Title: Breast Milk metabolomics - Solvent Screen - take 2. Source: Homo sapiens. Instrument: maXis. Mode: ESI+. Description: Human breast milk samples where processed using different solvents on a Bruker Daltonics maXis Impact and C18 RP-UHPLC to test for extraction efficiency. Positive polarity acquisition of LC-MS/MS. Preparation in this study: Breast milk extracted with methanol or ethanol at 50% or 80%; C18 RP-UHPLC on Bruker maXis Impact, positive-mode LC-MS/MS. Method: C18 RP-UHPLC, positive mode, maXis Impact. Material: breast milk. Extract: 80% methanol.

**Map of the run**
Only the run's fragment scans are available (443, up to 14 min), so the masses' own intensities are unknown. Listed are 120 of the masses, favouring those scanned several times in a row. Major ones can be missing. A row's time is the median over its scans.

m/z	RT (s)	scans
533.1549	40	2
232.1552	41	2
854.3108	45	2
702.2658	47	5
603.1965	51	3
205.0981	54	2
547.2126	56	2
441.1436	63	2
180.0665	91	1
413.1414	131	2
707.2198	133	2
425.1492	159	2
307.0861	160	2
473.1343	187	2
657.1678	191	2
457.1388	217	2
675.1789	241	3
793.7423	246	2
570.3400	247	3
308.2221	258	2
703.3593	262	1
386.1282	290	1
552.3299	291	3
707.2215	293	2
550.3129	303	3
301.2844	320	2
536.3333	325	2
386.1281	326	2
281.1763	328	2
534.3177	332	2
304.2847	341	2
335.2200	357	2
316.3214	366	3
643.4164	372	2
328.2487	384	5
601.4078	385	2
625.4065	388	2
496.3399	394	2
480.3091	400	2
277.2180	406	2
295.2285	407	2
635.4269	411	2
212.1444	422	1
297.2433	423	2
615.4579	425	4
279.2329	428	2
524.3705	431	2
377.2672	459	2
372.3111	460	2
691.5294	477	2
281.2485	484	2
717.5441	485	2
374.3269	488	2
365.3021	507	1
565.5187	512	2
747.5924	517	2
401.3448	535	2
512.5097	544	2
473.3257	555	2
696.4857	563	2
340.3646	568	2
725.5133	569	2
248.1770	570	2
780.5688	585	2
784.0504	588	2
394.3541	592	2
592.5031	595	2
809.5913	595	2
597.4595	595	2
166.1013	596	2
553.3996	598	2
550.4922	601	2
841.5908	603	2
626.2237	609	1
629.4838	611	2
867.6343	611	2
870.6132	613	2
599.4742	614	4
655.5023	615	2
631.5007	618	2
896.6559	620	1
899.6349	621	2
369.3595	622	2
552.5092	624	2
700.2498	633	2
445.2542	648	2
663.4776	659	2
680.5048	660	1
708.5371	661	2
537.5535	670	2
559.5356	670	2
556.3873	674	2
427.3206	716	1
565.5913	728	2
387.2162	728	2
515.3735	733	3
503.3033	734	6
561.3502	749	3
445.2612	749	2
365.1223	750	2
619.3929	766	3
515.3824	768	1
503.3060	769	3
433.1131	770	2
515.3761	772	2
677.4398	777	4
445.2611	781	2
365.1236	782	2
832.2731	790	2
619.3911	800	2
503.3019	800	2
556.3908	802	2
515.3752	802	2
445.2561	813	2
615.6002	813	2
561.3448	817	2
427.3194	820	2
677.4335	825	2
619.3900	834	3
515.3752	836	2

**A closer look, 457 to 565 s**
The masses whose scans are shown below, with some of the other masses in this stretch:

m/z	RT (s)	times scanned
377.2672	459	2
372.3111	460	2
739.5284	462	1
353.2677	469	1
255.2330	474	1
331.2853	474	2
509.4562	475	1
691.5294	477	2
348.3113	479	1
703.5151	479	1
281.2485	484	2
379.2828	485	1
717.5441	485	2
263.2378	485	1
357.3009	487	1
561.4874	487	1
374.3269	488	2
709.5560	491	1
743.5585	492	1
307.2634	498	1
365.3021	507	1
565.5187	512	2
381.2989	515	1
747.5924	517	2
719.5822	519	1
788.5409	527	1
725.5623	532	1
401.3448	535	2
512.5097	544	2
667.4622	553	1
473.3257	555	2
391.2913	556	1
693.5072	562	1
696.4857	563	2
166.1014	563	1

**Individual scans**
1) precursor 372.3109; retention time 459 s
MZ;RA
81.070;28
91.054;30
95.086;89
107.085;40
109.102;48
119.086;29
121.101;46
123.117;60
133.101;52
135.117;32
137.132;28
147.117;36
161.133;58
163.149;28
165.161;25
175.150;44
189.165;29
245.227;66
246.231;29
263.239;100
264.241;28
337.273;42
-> Fragments: 263.239 C18H31O+, 95.086 C7H11+. Level 3: C21H38O4 | [M+NH4]+ | MG 18:2 or isomer.

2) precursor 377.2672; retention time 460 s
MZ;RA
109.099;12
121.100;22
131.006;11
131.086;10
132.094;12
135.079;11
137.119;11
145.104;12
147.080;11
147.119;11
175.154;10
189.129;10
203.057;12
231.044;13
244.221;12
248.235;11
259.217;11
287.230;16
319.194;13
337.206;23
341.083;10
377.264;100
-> Comes out with scan 1, and together they fit one molecule, C21H38O4, as [M+NH4]+ there and [M+Na]+ here. The ion is then C21H38NaO4+.

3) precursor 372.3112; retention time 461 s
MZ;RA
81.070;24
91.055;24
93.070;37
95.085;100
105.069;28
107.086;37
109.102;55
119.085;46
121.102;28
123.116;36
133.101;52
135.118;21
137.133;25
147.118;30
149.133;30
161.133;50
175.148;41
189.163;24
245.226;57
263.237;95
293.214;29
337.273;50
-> Assigned ions: 263.237 C18H31O+, 245.226 C18H29+, 109.102 C8H13+, 95.085 C7H11+. Level 3: C21H38O4 | [M+NH4]+ | MG 18:2 or isomer.

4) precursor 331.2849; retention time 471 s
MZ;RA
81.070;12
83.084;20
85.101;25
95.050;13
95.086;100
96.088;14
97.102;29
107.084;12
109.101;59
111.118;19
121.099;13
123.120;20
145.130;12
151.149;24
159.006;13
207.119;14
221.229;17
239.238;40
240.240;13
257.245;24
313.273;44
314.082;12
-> Fragments: 313.273 C19H37O3+, 109.101 C8H13+, 95.086 C7H11+. Likely formula C19H38O4 ([M+H]+, ion C19H39O4+). (p = 0.99)

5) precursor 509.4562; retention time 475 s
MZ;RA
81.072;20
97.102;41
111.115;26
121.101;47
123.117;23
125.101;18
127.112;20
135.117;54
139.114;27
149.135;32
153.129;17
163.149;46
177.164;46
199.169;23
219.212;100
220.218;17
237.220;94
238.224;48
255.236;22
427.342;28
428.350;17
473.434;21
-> Peaks explained: 237.220 C16H29O+, 219.212 C16H27+. Ion formula C32H61O4+; adduct and structure open. (p = 1.00)

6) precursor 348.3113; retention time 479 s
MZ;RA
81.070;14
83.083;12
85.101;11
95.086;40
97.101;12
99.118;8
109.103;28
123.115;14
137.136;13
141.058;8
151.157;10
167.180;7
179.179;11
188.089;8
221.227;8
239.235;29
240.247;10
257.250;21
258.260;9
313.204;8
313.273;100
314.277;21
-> Appears at about the same time as scan 4, and the two masses fit one molecule, C19H38O4, as [M+H]+ there and [M+NH4]+ here. That would make the ion C19H42NO4+.

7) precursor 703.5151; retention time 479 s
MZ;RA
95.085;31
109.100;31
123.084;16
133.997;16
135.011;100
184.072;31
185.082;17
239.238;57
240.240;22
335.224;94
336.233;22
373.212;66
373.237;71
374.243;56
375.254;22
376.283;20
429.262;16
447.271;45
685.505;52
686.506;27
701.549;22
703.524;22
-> Precursor loses H2O to 685.505.

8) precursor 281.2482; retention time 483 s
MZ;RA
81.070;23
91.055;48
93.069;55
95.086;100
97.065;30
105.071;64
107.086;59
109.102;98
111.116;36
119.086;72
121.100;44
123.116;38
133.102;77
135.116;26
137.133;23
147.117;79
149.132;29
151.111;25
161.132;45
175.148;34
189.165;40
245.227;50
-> Assigned product ions: 147.117 C11H15+, 133.102 C10H13+, 109.102 C8H13+, 95.086 C7H11+. Ion formula C18H33O2+; adduct and structure open. (p = 1.00) Likely class: Fatty Acyls.

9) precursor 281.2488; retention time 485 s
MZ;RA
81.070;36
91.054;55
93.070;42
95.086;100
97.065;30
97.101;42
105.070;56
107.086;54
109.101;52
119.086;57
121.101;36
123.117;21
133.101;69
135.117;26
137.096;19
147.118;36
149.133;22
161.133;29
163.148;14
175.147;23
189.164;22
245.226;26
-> Precursor loses 2 H2O to 245.226. Peaks explained: 133.101 C10H13+, 119.086 C9H11+, 95.086 C7H11+. A weak lead: FA 18:1;O, C18H34O3, [M+H-H2O]+. (p = 0.55)

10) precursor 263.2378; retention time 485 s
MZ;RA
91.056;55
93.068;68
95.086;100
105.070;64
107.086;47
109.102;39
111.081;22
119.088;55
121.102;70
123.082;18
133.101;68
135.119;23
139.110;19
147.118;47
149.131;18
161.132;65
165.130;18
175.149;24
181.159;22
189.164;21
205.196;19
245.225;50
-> Elutes with scan 9, and together they fit one molecule, C18H34O3, as [M+H-H2O]+ there and [M+H-2H2O]+ here. That would make the ion C18H31O+.

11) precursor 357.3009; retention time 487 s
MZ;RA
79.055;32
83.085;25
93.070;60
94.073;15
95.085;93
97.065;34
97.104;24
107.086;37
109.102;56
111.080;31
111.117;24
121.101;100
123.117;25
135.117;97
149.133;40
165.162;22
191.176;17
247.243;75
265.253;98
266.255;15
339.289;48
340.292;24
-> Fragment formulas: 265.253 C18H33O+, 247.243 C18H31+, 135.117 C10H15+, 121.101 C9H13+, 95.085 C7H11+, 93.070 C7H9+. C21H40O4, [M+H]+: MG 18:1 or an isomer (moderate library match).

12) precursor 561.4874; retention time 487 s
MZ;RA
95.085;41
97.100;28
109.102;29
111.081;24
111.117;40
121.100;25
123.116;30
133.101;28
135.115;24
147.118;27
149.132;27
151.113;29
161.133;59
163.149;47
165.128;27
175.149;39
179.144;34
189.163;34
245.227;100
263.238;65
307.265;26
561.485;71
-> Ion formula C36H65O4+; adduct and structure open. (p = 1.00)

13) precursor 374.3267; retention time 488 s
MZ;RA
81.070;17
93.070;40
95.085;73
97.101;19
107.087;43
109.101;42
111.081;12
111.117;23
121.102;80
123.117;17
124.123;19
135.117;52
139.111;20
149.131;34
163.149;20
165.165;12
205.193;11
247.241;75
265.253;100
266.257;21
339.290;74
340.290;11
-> Comes out with scan 11, and together they fit one molecule, C21H40O4, as [M+H]+ there and [M+NH4]+ here. Peaks explained: 265.253 C18H33O+, 247.241 C18H31+, 121.102 C9H13+. C21H40O4, [M+NH4]+: MG 18:1 or an isomer (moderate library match). Double-bond position and branching are not determined.

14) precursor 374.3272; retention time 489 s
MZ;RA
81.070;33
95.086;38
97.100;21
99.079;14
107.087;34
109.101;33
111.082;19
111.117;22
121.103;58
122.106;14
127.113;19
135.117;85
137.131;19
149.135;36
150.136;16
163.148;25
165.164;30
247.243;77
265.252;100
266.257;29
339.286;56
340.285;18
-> Elutes with scan 11, and the two masses fit one molecule, C21H40O4, as [M+H]+ there and [M+NH4]+ here. Fragment formulas: 339.286 C21H39O3+, 265.252 C18H33O+, 247.243 C18H31+, 135.117 C10H15+, 121.103 C9H13+, 95.086 C7H11+. C21H40O4, [M+NH4]+: MG 18:1 or an isomer (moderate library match). The chain is known only by its carbons and double bonds.

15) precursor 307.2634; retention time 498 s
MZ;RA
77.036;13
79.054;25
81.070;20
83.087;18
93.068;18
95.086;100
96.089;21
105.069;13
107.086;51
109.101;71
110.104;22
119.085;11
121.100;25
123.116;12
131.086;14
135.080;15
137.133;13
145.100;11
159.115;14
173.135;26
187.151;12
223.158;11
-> Ion formula C20H35O2+; adduct and structure open. A better scan would help confirm this. (p = 0.91)

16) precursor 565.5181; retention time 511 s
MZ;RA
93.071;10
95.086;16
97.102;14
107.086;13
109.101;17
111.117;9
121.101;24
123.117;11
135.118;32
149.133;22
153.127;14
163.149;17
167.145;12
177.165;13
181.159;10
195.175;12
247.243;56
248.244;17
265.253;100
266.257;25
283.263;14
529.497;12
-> Fragments: 265.253 C18H33O+, 247.243 C18H31+, 163.149 C12H19+, 149.133 C11H17+, 135.118 C10H15+, 121.101 C9H13+. Ion formula C36H69O4+; adduct and structure open. (p = 1.00)

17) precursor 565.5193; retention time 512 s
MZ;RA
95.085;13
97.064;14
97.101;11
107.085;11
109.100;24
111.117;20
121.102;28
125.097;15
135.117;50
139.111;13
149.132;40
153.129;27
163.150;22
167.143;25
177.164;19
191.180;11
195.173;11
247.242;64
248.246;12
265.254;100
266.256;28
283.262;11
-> Assigned ions: 265.254 C18H33O+, 247.242 C18H31+, 149.132 C11H17+, 135.117 C10H15+. Ion formula C36H69O4+; adduct and structure open. (p = 1.00)

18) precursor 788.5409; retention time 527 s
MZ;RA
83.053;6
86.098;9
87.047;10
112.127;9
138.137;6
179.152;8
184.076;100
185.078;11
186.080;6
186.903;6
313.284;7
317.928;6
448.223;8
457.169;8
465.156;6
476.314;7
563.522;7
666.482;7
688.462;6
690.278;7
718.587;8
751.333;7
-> Fragments: 666.482 C38H69NO6P+, 476.314 C24H47NO6P+, 184.076 C12H10NO+. Best ion formula, uncertain: C42H79NO10P+. (p = 0.79)

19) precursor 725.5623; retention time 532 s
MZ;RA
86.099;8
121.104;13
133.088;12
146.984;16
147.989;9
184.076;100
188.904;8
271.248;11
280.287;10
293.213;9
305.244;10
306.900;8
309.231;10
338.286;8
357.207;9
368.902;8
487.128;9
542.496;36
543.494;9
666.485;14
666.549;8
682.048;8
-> Precursor loses C3H9N to 666.485. Peaks explained: 542.496 C36H64NO2+, 184.076 C12H10NO+. Best ion formula, uncertain: C41H78N2O6P+. (p = 0.60)

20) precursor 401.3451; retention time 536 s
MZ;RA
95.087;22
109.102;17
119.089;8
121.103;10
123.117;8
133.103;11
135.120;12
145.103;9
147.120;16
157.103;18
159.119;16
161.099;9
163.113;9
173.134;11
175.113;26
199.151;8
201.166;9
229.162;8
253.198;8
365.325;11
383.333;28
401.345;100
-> Precursor loses H2O to 383.333, 2 H2O to 365.325. [M+H]+ of C27H44O2; a weak lead is 7-Oxocholesterol, CC(C)CCCC(C)C1CCC2C3C(=O)C=C4CC(O)CCC4(C)C3CCC12C or something close to it. A better scan would help confirm this. (p = 0.54).
Possible structures for C27H44O2 [M+H]+ (probability): 7-Oxocholesterol, CC(C)CCCC(C)C1CCC2C3C(=O)C=C4CC(O)CCC4(C)C3CCC12C, p=0.10 | CC(C)CCCC(C)C1CCC2C3C(C=O)=C4CC(O)CCC4(C)C3CCC12C, p=0.04 | CC1=C(C=CC2=CCCC3(C)C2CCC3C(C)CCCC(C)C)CC(O)CC1O, p=0.03 | something else, p=0.83

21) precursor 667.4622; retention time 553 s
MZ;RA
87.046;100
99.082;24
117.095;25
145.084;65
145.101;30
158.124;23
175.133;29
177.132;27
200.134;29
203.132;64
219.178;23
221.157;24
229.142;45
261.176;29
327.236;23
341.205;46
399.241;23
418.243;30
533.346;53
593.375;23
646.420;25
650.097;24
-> By mass alone: 99.082 C6H11O+, 87.046 C4H7O2+.

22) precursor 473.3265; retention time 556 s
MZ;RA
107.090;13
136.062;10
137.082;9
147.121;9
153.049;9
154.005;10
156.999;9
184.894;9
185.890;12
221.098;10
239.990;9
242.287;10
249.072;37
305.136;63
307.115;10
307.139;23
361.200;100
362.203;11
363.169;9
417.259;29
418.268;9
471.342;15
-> Assigned ions: 417.259 C25H37O5+, 361.200 C21H29O5+, 305.136 C17H21O5+. [M+H]+ of C29H44O5; a weak lead is CC(C=O)=CC=COC(=O)CC(C)C1CCC2C3C(O)CC4CC(O)CCC4(C)C3CCC12C or something close to it. (p = 0.61).
Possible structures for C29H44O5 [M+H]+ (probability): CC(C=O)=CC=COC(=O)CC(C)C1CCC2C3C(O)CC4CC(O)CCC4(C)C3CCC12C, p=0.24 | something else, p=0.76

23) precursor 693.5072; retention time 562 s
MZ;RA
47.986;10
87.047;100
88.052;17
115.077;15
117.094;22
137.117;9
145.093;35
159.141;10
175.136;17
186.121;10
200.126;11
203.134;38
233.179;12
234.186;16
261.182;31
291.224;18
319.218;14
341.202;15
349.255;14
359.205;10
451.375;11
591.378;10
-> Not annotated.

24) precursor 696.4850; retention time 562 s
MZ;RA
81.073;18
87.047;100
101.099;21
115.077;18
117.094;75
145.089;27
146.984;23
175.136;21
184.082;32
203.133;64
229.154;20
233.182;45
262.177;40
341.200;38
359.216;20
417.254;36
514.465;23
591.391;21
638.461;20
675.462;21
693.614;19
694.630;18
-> By mass alone: 115.077 C6H11O2+.

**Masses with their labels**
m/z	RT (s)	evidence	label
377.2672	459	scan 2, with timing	probably [M+Na]+ of the molecule that gives 372.3111 (tentatively MG 18:2 or an isomer)
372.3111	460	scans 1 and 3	tentatively MG 18:2 or an isomer, C21H38O4 [M+NH4]+
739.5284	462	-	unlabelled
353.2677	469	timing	probably [M+Na]+ of the molecule that gives 331.2853 (C19H38O4)
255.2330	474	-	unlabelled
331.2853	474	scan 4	probably C19H38O4 [M+H]+
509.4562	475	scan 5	C32H61O4+
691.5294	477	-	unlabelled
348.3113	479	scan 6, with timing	probably [M+NH4]+ of the molecule that gives 331.2853 (C19H38O4)
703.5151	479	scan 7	unlabelled
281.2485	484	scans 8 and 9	tentatively FA 18:1;O, C18H34O3 [M+H-H2O]+
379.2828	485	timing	probably [M+Na]+ of the molecule that gives 357.3009 (tentatively MG 18:1 or an isomer)
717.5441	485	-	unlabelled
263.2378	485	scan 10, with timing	probably [M+H-2H2O]+ of the molecule that gives 281.2485 (tentatively FA 18:1;O)
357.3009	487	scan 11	tentatively MG 18:1 or an isomer, C21H40O4 [M+H]+
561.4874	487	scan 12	C36H65O4+
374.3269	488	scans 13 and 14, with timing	probably [M+NH4]+ of the molecule that gives 357.3009 (tentatively MG 18:1 or an isomer)
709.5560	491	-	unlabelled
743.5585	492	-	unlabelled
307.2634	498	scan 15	probably C20H35O2+
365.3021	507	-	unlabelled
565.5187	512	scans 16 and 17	C36H69O4+
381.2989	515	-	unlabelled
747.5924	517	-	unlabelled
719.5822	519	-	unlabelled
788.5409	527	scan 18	tentatively C42H79NO10P+
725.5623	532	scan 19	tentatively C41H78N2O6P+
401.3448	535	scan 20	tentatively 7-Oxocholesterol or an isomer, C27H44O2 [M+H]+
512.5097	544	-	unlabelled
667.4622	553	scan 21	unlabelled
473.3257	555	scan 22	tentatively CC(C=O)=CC=COC(=O)CC(C)C1CCC2C3C(O)CC4CC(O)CCC4(C)C3CCC12C or an isomer, C29H44O5 [M+H]+
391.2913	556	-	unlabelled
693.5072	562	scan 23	unlabelled
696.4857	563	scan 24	unlabelled
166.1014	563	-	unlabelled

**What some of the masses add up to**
- At 460 s, 2 masses probably come from one molecule, tentatively MG 18:2 or an isomer (C21H38O4): 372.3111 [M+NH4]+ and 377.2672 [M+Na]+.
- At 474 s, 3 masses probably come from one molecule, C19H38O4: 331.2853 [M+H]+, 353.2677 [M+Na]+ and 348.3113 [M+NH4]+.
- At 484 s, 2 masses probably come from one molecule, tentatively FA 18:1;O (C18H34O3): 281.2485 [M+H-H2O]+ and 263.2378 [M+H-2H2O]+.
- At 487 s, 3 masses probably come from one molecule, tentatively MG 18:1 or an isomer (C21H40O4): 357.3009 [M+H]+, 379.2828 [M+Na]+ and 374.3269 [M+NH4]+.